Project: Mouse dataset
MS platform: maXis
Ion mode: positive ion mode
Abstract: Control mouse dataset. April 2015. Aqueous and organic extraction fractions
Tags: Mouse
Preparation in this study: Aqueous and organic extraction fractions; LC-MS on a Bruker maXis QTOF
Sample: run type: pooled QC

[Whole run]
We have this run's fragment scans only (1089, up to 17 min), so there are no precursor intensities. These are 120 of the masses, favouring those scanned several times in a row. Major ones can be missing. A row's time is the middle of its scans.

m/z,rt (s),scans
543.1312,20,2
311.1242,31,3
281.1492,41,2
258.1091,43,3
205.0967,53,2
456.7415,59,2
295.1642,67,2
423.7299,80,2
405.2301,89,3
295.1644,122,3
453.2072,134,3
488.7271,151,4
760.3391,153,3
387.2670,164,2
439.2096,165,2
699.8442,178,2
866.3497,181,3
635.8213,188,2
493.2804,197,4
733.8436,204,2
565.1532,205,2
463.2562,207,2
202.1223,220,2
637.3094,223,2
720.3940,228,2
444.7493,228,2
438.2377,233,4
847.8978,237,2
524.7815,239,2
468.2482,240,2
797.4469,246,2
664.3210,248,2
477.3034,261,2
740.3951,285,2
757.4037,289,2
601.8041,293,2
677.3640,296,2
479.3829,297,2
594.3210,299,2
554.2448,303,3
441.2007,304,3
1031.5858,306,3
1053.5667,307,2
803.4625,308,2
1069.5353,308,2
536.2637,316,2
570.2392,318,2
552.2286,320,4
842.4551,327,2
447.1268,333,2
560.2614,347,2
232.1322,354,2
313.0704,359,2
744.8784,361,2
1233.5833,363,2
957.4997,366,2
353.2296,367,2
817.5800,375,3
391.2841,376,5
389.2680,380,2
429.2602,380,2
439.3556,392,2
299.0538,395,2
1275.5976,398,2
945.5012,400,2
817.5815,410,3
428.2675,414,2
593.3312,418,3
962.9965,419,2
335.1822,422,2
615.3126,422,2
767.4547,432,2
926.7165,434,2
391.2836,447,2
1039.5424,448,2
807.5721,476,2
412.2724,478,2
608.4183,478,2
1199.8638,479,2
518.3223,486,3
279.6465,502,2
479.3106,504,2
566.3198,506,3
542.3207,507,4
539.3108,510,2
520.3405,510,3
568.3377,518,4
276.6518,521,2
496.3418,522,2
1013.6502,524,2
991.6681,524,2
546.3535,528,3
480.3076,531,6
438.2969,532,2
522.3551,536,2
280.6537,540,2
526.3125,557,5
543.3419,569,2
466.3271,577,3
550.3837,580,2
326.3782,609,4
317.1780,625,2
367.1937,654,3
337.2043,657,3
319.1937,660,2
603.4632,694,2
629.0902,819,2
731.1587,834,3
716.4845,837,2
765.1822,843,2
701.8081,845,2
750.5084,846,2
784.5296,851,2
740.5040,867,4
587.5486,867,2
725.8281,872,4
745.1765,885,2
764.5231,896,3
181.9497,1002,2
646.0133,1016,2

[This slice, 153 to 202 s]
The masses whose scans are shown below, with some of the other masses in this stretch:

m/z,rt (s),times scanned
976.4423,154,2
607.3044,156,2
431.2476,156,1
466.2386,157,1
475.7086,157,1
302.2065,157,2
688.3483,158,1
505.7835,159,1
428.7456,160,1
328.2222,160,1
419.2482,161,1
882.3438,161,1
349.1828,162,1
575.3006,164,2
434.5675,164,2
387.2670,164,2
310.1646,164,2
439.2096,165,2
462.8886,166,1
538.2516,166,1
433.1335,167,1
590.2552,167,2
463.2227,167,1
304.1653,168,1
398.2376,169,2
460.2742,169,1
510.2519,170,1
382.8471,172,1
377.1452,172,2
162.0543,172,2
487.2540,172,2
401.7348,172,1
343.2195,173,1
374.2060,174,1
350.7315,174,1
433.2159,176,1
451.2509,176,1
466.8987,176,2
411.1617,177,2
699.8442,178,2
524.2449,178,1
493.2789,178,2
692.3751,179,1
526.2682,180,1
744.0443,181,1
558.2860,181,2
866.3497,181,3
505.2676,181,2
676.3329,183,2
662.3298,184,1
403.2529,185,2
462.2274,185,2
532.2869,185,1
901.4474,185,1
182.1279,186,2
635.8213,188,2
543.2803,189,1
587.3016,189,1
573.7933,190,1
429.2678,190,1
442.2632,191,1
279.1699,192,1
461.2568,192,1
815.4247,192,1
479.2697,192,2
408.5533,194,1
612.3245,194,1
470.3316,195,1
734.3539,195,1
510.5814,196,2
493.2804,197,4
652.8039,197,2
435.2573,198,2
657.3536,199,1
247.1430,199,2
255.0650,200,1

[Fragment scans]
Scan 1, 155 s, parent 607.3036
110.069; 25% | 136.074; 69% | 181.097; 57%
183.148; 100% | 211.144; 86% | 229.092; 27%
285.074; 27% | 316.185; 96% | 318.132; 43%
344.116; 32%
Likely formula C28H42N6O9 ([M+H]+, ion C28H43N6O9+). (p = 0.93).
Peaks:
316.185: C14H26N3O5+
211.144: C11H19N2O2+
183.148: C10H19N2O+
181.097: C9H13N2O2+
136.074: C6H8N4+•
Possible structures for C28H42N6O9 [M+H]+ (probability):
CC(C)CC(NC(=O)C1CCCN1C(=O)C(CCC(N)=O)NC(=O)C(N)Cc1ccc(O)cc1)C(=O)NC(CO)C(=O)O (in silico) (0.08)
CCC(C)C(NC(=O)C1CCCN1C(=O)C(CCC(N)=O)NC(=O)C(N)Cc1ccc(O)cc1)C(=O)NC(CO)C(=O)O (in silico) (0.05)
not listed (0.87)

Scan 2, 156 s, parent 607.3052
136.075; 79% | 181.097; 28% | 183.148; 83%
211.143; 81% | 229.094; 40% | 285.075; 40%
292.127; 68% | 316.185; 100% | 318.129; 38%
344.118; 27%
Likely formula C28H42N6O9 ([M+H]+, ion C28H43N6O9+). A better scan would help confirm this. (p = 0.92).
Peaks:
344.118: C12H18N5O7+
316.185: C14H26N3O5+
292.127: C14H18N3O4+
211.143: C11H19N2O2+
183.148: C10H19N2O+
181.097: C9H13N2O2+
136.075: C8H10NO+
Possible structures for C28H42N6O9 [M+H]+ (probability):
CC(C)CC(NC(=O)C1CCCN1C(=O)C(CCC(N)=O)NC(=O)C(N)Cc1ccc(O)cc1)C(=O)NC(CO)C(=O)O (in silico) (0.07)
CCC(C)C(NC(=O)C1CCCN1C(=O)C(CCC(N)=O)NC(=O)C(N)Cc1ccc(O)cc1)C(=O)NC(CO)C(=O)O (in silico) (0.04)
not listed (0.89)

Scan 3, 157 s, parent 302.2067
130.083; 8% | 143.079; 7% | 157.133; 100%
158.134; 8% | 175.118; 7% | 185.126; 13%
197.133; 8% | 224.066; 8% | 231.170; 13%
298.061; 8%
Tentative composition C14H28N3O4+. (p = 0.52).
Peaks:
231.170: C11H23N2O3+
185.126: C9H17N2O2+
157.133: C8H17N2O+
Possible structures for C14H27N3O4 [M+H]+ (probability):
Ala-Ile-Val, CCC(C)C(NC(=O)C(C)N)C(=O)NC(C(=O)O)C(C)C (0.15)
Ala-Leu-Val, CC(C)CC(NC(=O)C(C)N)C(=O)NC(C(=O)O)C(C)C (0.07)
Val-Ala-Ile, CCC(C)C(NC(=O)C(C)NC(=O)C(N)C(C)C)C(=O)O (0.03)
not listed (0.75)

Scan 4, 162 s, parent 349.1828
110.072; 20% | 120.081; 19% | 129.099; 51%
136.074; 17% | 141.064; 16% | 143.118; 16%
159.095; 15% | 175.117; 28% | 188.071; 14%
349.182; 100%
By mass alone: 120.081 C8H10N+. Commonly read as 120.081 (phenylalanine immonium), though other structures fit.

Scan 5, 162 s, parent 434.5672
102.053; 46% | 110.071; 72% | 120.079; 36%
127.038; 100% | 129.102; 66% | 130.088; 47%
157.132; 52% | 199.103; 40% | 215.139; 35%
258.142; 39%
No annotation.

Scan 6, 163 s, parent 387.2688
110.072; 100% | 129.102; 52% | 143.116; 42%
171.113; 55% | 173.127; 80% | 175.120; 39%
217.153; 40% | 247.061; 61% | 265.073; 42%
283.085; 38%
Not annotated.

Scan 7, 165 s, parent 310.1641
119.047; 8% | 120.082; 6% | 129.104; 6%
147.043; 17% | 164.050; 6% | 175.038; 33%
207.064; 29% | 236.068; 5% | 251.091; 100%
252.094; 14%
Best structure, with high confidence: Sinapine, COc1cc(C=CC(=O)OCC[N+](C)(C)C)cc(OC)c1O (C16H24NO5, [M]+). (p = 0.95).
Peaks:
251.091: C13H15O5+ (piece *CCOC(=O)C=Cc1cc(OC)c(O)c(OC)c1)
207.064: C11H11O4+ (piece *C(=O)C=Cc1cc(OC)c(O)c(OC)c1)
147.043: C9H7O2+ coumaroyl acylium
Possible structures for C16H24NO5 [M]+ (probability):
Sinapine, COc1cc(C=CC(=O)OCC[N+](C)(C)C)cc(OC)c1O (0.95)
not listed (0.05)

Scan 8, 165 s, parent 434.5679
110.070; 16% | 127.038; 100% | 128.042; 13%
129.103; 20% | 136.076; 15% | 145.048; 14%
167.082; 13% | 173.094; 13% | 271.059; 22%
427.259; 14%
No annotation.

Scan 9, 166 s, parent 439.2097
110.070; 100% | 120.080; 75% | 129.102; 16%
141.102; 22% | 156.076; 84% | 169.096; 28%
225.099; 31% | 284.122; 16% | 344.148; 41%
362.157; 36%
By mass alone: 141.102 C7H13N2O+, 120.080 C8H10N+. Commonly read as 120.080 (phenylalanine immonium), though other structures fit.

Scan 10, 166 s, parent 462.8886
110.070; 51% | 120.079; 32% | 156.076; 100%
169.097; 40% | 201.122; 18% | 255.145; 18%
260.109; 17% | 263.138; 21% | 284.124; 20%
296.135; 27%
Not annotated.

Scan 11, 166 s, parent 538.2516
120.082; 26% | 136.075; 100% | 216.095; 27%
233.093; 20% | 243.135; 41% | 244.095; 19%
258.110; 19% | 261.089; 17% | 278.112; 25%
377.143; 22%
Likely formula C24H35N5O9 ([M+H]+, ion C24H36N5O9+). A better scan would help confirm this. (p = 0.80).
Peaks:
377.143: C17H21N4O6+
278.112: C13H16N3O4+
261.089: C18H13O2+
244.095: C14H14NO3+
233.093: C15H11N3+•
136.075: C8H10NO+

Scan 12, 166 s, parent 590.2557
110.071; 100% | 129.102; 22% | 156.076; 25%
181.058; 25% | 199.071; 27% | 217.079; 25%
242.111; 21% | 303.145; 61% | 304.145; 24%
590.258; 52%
Likely formula C26H35N7O9 ([M+H]+, ion C26H36N7O9+). A better scan would help confirm this. (p = 0.90).
Peaks:
590.258: C26H36N7O9+ (precursor)
303.145: C15H19N4O3+
217.079: C6H11N5O4+•
156.076: C6H10N3O2+
110.071: C5H8N3+
Possible structures for C26H35N7O9 [M+H]+ (probability):
CC(NC(=O)C(CO)NC(=O)C(N)CCC(=O)O)C(=O)NC(Cc1cnc[nH]1)C(=O)NC(Cc1ccccc1)C(=O)O (in silico) (0.19)
not listed (0.81)

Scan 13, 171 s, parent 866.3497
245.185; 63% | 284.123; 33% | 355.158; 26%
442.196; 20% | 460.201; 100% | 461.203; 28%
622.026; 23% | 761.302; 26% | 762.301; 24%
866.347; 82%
Tentative composition C36H52N9O16+. (p = 0.65).
Peaks:
866.347: C36H52N9O16+ (precursor)
762.301: C32H44N9O13+
245.185: C12H25N2O3+

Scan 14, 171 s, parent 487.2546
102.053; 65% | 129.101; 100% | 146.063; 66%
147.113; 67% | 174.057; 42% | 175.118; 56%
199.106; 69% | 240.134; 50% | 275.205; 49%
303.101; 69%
No annotation.

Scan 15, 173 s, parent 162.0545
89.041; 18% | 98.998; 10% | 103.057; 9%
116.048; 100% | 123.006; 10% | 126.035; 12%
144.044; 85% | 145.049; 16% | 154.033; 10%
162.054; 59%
Composition C9H8NO2+; not identified further. A better scan would help confirm this.

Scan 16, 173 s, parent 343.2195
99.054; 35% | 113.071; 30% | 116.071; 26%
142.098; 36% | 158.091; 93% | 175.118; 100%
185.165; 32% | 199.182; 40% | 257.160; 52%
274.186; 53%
By mass alone: 116.071 C5H10NO2+, 113.071 C5H9N2O+.

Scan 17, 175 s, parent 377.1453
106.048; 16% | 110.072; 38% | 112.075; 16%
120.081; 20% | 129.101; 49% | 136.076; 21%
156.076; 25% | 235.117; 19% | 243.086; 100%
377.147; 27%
Tentatively Riboflavin, Cc1cc2nc3c(=O)[nH]c(=O)nc-3n(CC(O)C(O)C(O)CO)c2cc1C (C17H20N4O6, [M+H]+). (p = 0.58).
Peaks:
377.147: C17H21N4O6+ (precursor)
156.076: C6H10N3O2+
136.076: C8H10NO+
120.081: C8H10N+
112.075: C6H10NO+
110.072: C5H8N3+
Possible structures for C17H20N4O6 [M+H]+ (probability):
Riboflavin, Cc1cc2nc3c(=O)[nH]c(=O)nc-3n(CC(O)C(O)C(O)CO)c2cc1C (0.58)
Cc1ccc2c(nc3c(=O)[nH]c(=O)nc-3n2CC(O)C(O)C(O)CO)c1C (0.12)
Cc1ccc2nc3c(=O)[nH]c(=O)nc-3n(CC(O)C(O)C(O)CO)c2c1C (0.03)
not listed (0.27)

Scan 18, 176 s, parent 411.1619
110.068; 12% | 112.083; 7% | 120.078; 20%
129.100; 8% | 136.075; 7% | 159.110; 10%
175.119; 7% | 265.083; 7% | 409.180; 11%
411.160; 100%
No annotation.

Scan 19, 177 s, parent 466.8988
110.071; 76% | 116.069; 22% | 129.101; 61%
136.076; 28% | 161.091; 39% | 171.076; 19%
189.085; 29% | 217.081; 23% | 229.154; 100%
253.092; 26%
By mass alone: 161.091 C6H13N2O3+, 136.076 C8H10NO+. Commonly read as 136.076 (tyrosine immonium), though other structures fit.

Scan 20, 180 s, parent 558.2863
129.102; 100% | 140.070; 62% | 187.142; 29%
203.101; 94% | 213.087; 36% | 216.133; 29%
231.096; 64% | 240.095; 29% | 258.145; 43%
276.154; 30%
Not annotated.

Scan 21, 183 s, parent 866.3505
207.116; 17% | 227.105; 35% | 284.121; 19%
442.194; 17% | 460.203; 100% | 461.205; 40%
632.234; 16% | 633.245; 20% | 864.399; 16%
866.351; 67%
Unknown.

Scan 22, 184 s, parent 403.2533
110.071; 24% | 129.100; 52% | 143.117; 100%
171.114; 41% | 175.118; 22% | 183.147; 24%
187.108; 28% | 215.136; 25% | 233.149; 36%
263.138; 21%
Likely formula C18H34N4O6 ([M+H]+, ion C18H35N4O6+). A better scan would help confirm this. (p = 0.83).
Peaks:
233.149: C10H21N2O4+
183.147: C10H19N2O+
175.118: C6H15N4O2+
143.117: C7H15N2O+
110.071: C5H8N3+

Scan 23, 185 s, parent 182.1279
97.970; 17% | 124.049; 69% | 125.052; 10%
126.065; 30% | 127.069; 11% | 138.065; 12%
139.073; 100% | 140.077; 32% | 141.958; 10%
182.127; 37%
Tentative composition C9H16N3O+. This spectrum alone may not be enough to confirm it. (p = 0.84).
Peaks:
182.127: C9H16N3O+ (precursor)
139.073: C6H9N3O+•
138.065: C6H8N3O+
126.065: C5H8N3O+
124.049: C5H6N3O+

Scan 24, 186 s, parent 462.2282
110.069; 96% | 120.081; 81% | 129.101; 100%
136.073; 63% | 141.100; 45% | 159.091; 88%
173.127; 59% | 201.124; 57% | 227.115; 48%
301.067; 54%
By mass alone: 120.081 C8H10N+. Commonly read as 120.081 (phenylalanine immonium), though other structures fit.

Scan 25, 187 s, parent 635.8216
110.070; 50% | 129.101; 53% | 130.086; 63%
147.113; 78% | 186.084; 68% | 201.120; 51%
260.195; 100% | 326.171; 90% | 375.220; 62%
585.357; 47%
By mass alone: 110.070 C5H8N3+. Commonly read as 110.070 (histidine immonium), though other structures fit.

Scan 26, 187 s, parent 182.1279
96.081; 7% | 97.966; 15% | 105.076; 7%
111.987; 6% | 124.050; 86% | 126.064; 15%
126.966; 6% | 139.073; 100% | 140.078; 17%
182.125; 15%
Tentative composition C9H16N3O+. This spectrum alone may not be enough to confirm it. (p = 0.79).
Peaks:
139.073: C6H9N3O+•
124.050: C5H6N3O+
96.081: C6H10N+

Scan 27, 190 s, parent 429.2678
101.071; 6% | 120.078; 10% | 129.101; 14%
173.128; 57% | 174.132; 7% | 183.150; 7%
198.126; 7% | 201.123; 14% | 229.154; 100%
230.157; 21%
Likely formula C20H36N4O6 ([M+H]+, ion C20H37N4O6+). (p = 0.93).
Peaks:
229.154: C11H21N2O3+
201.123: C9H17N2O3+
198.126: C14H16N+
173.128: C8H17N2O2+
101.071: C4H9N2O+
Possible structures for C20H36N4O6 [M+H]+ (probability):
CCC(C)C(NC(=O)C1CCCN1C(=O)C(NC(=O)C(N)C(C)O)C(C)C)C(=O)O (in silico) (0.07)
CC(C)CC(NC(=O)C1CCCN1C(=O)C(NC(=O)C(N)C(C)O)C(C)C)C(=O)O (in silico) (0.06)
not listed (0.87)

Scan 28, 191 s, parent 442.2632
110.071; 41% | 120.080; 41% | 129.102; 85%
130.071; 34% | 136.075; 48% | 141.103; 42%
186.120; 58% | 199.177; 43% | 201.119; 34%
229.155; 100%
Likely formula C20H35N5O6 ([M+H]+, ion C20H36N5O6+). A better scan would help confirm this. (p = 0.74).
Peaks:
229.155: C14H19N3+•
136.075: C8H10NO+
120.080: C8H10N+
110.071: C5H8N3+
Possible structures for C20H35N5O6 [M+H]+ (probability):
CCC(C)C(NC(=O)C1CCCN1C(=O)C(NC(=O)C(N)CC(N)=O)C(C)C)C(=O)O (in silico) (0.08)
CC(C)CC(NC(=O)C1CCCN1C(=O)C(NC(=O)C(N)CC(N)=O)C(C)C)C(=O)O (in silico) (0.05)
not listed (0.87)

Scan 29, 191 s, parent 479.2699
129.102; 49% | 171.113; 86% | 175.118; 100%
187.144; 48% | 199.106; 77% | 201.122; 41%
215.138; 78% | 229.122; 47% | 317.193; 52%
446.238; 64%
Unassigned.

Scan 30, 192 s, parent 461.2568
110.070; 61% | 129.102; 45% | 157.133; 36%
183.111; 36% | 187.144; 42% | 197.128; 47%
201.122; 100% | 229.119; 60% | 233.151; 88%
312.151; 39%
By mass alone: 110.070 C5H8N3+. Commonly read as 110.070 (histidine immonium), though other structures fit.

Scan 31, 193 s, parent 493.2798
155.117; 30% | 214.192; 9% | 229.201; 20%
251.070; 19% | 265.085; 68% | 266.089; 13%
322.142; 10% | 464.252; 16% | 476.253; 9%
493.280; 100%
[M+H]+ of C28H36N4O4; a weak lead is O=C1C2c3cc(ccc3OC2c2ccc(O)cc2)C2CC(O)=NCCCN1CCCCNCCCN2 or something close to it. (p = 0.51).
Peaks:
493.280: C28H37N4O4+ (precursor)
476.253: C28H34N3O4+
464.252: C27H34N3O4+
322.142: C20H20NO3+
265.085: C17H13O3+
251.070: C16H11O3+
229.201: C11H25N4O+
155.117: C8H15N2O+
Possible structures for C28H36N4O4 [M+H]+ (probability):
O=C1C2c3cc(ccc3OC2c2ccc(O)cc2)C2CC(O)=NCCCN1CCCCNCCCN2 (0.35)
O=C1CC2NCCCNCCCCN(CCCN1)C(=O)C=Cc1ccc(O)c(c1)Oc1ccc2cc1 (0.12)
O=C1CC2NCCCNCCCCN(CCCN1)C(=O)C1c3c(cccc32)OC1c1ccc(O)cc1 (0.11)
O=C1CC2NCCCCNCCCN(CCCN1)C(=O)C1c3cc2ccc3OC1c1ccc(O)cc1 (0.06)
not listed (0.36)

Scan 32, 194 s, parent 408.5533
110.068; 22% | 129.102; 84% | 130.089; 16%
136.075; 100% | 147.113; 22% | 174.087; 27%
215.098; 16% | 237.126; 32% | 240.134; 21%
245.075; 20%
Not annotated.

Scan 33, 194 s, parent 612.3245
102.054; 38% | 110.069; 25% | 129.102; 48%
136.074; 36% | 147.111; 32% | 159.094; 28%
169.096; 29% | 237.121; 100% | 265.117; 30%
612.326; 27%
By mass alone: 147.111 C6H15N2O2+, 102.054 C4H8NO2+. Tentative formulas, best first: C31H47N3NaO8+, score 0.09.

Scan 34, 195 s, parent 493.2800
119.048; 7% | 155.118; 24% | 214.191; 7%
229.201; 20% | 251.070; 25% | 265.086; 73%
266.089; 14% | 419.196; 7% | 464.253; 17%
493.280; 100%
[M+H]+ of C28H36N4O4; a weak lead is O=C1C2c3cc(ccc3OC2c2ccc(O)cc2)C2CC(O)=NCCCN1CCCCNCCCN2 or something close to it. (p = 0.51).
Peaks:
493.280: C28H37N4O4+ (precursor)
464.253: C27H34N3O4+
419.196: C25H27N2O4+
265.086: C17H13O3+
251.070: C16H11O3+
229.201: C11H25N4O+
214.191: C11H24N3O+
155.118: C8H15N2O+
119.048: C8H7O+
Possible structures for C28H36N4O4 [M+H]+ (probability):
O=C1C2c3cc(ccc3OC2c2ccc(O)cc2)C2CC(O)=NCCCN1CCCCNCCCN2 (0.35)
O=C1CC2NCCCNCCCCN(CCCN1)C(=O)C=Cc1ccc(O)c(c1)Oc1ccc2cc1 (0.12)
O=C1CC2NCCCNCCCCN(CCCN1)C(=O)C1c3c(cccc32)OC1c1ccc(O)cc1 (0.11)
O=C1CC2NCCCCNCCCN(CCCN1)C(=O)C1c3cc2ccc3OC1c1ccc(O)cc1 (0.06)
not listed (0.36)

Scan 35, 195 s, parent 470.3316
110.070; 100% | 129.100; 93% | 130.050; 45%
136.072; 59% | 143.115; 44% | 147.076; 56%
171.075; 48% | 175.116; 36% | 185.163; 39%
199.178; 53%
By mass alone: 171.075 C7H11N2O3+, 130.050 C5H8NO3+.

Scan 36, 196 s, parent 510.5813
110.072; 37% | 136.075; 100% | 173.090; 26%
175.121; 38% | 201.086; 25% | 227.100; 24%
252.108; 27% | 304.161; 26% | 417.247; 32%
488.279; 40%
Unassigned.

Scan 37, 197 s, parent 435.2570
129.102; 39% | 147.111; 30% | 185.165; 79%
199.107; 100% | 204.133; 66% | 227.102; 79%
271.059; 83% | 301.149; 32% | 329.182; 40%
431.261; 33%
Unknown.

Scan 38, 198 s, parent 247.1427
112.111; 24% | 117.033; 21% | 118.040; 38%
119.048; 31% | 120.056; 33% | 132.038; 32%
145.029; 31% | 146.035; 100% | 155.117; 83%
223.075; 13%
By mass alone: 112.111 C7H14N+. Tentative formulas, best first: C14H19N2O2+, score 0.49.

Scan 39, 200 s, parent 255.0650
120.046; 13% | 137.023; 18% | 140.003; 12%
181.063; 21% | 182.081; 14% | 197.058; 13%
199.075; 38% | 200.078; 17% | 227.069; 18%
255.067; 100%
Losses from the precursor: CO to 227.069.

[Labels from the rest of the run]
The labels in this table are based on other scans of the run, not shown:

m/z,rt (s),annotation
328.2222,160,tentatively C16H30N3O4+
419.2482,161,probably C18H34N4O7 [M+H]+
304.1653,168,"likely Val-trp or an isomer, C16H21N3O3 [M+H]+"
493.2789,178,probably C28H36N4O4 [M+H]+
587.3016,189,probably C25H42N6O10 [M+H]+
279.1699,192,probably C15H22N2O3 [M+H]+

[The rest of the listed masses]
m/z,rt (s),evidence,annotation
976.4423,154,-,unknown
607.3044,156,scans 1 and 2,probably C28H42N6O9 [M+H]+
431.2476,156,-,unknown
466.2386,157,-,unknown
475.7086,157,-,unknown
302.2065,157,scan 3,tentatively C14H28N3O4+
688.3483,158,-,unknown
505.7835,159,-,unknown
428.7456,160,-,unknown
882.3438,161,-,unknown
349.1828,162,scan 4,unknown
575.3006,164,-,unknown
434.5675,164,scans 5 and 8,unknown
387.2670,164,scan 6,unknown
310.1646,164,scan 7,"Sinapine, C16H24NO5 [M]+"
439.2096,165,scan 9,unknown
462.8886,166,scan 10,unknown
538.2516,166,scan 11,probably C24H35N5O9 [M+H]+
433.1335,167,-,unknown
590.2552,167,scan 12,probably C26H35N7O9 [M+H]+
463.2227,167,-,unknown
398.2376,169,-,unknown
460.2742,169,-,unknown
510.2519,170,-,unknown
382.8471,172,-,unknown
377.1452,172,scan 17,"tentatively Riboflavin, C17H20N4O6 [M+H]+"
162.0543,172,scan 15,probably C9H8NO2+
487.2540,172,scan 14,unknown
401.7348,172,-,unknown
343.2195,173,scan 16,unknown
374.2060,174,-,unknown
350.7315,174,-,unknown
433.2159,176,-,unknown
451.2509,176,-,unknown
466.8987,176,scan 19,unknown
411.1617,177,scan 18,unknown
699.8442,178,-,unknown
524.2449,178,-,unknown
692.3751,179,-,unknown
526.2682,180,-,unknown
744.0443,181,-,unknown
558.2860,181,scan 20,unknown
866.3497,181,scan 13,tentatively C36H52N9O16+
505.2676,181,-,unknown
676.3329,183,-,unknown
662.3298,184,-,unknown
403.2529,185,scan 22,probably C18H34N4O6 [M+H]+
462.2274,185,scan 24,unknown
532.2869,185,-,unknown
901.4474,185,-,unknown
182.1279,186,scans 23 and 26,tentatively C9H16N3O+
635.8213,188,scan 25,unknown
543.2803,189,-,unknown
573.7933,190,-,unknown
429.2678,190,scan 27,probably C20H36N4O6 [M+H]+
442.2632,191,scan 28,probably C20H35N5O6 [M+H]+
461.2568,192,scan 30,unknown
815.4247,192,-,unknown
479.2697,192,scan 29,unknown
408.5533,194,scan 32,unknown
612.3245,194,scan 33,unknown
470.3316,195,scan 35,unknown
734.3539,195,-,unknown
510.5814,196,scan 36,unknown
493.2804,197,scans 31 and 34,"tentatively O=C1C2c3cc(ccc3OC2c2ccc(O)cc2)C2CC(O)=NCCCN1CCCCNCCCN2 or an isomer, C28H36N4O4 [M+H]+"
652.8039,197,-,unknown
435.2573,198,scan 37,unknown
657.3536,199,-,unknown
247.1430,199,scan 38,unknown
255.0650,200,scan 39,unknown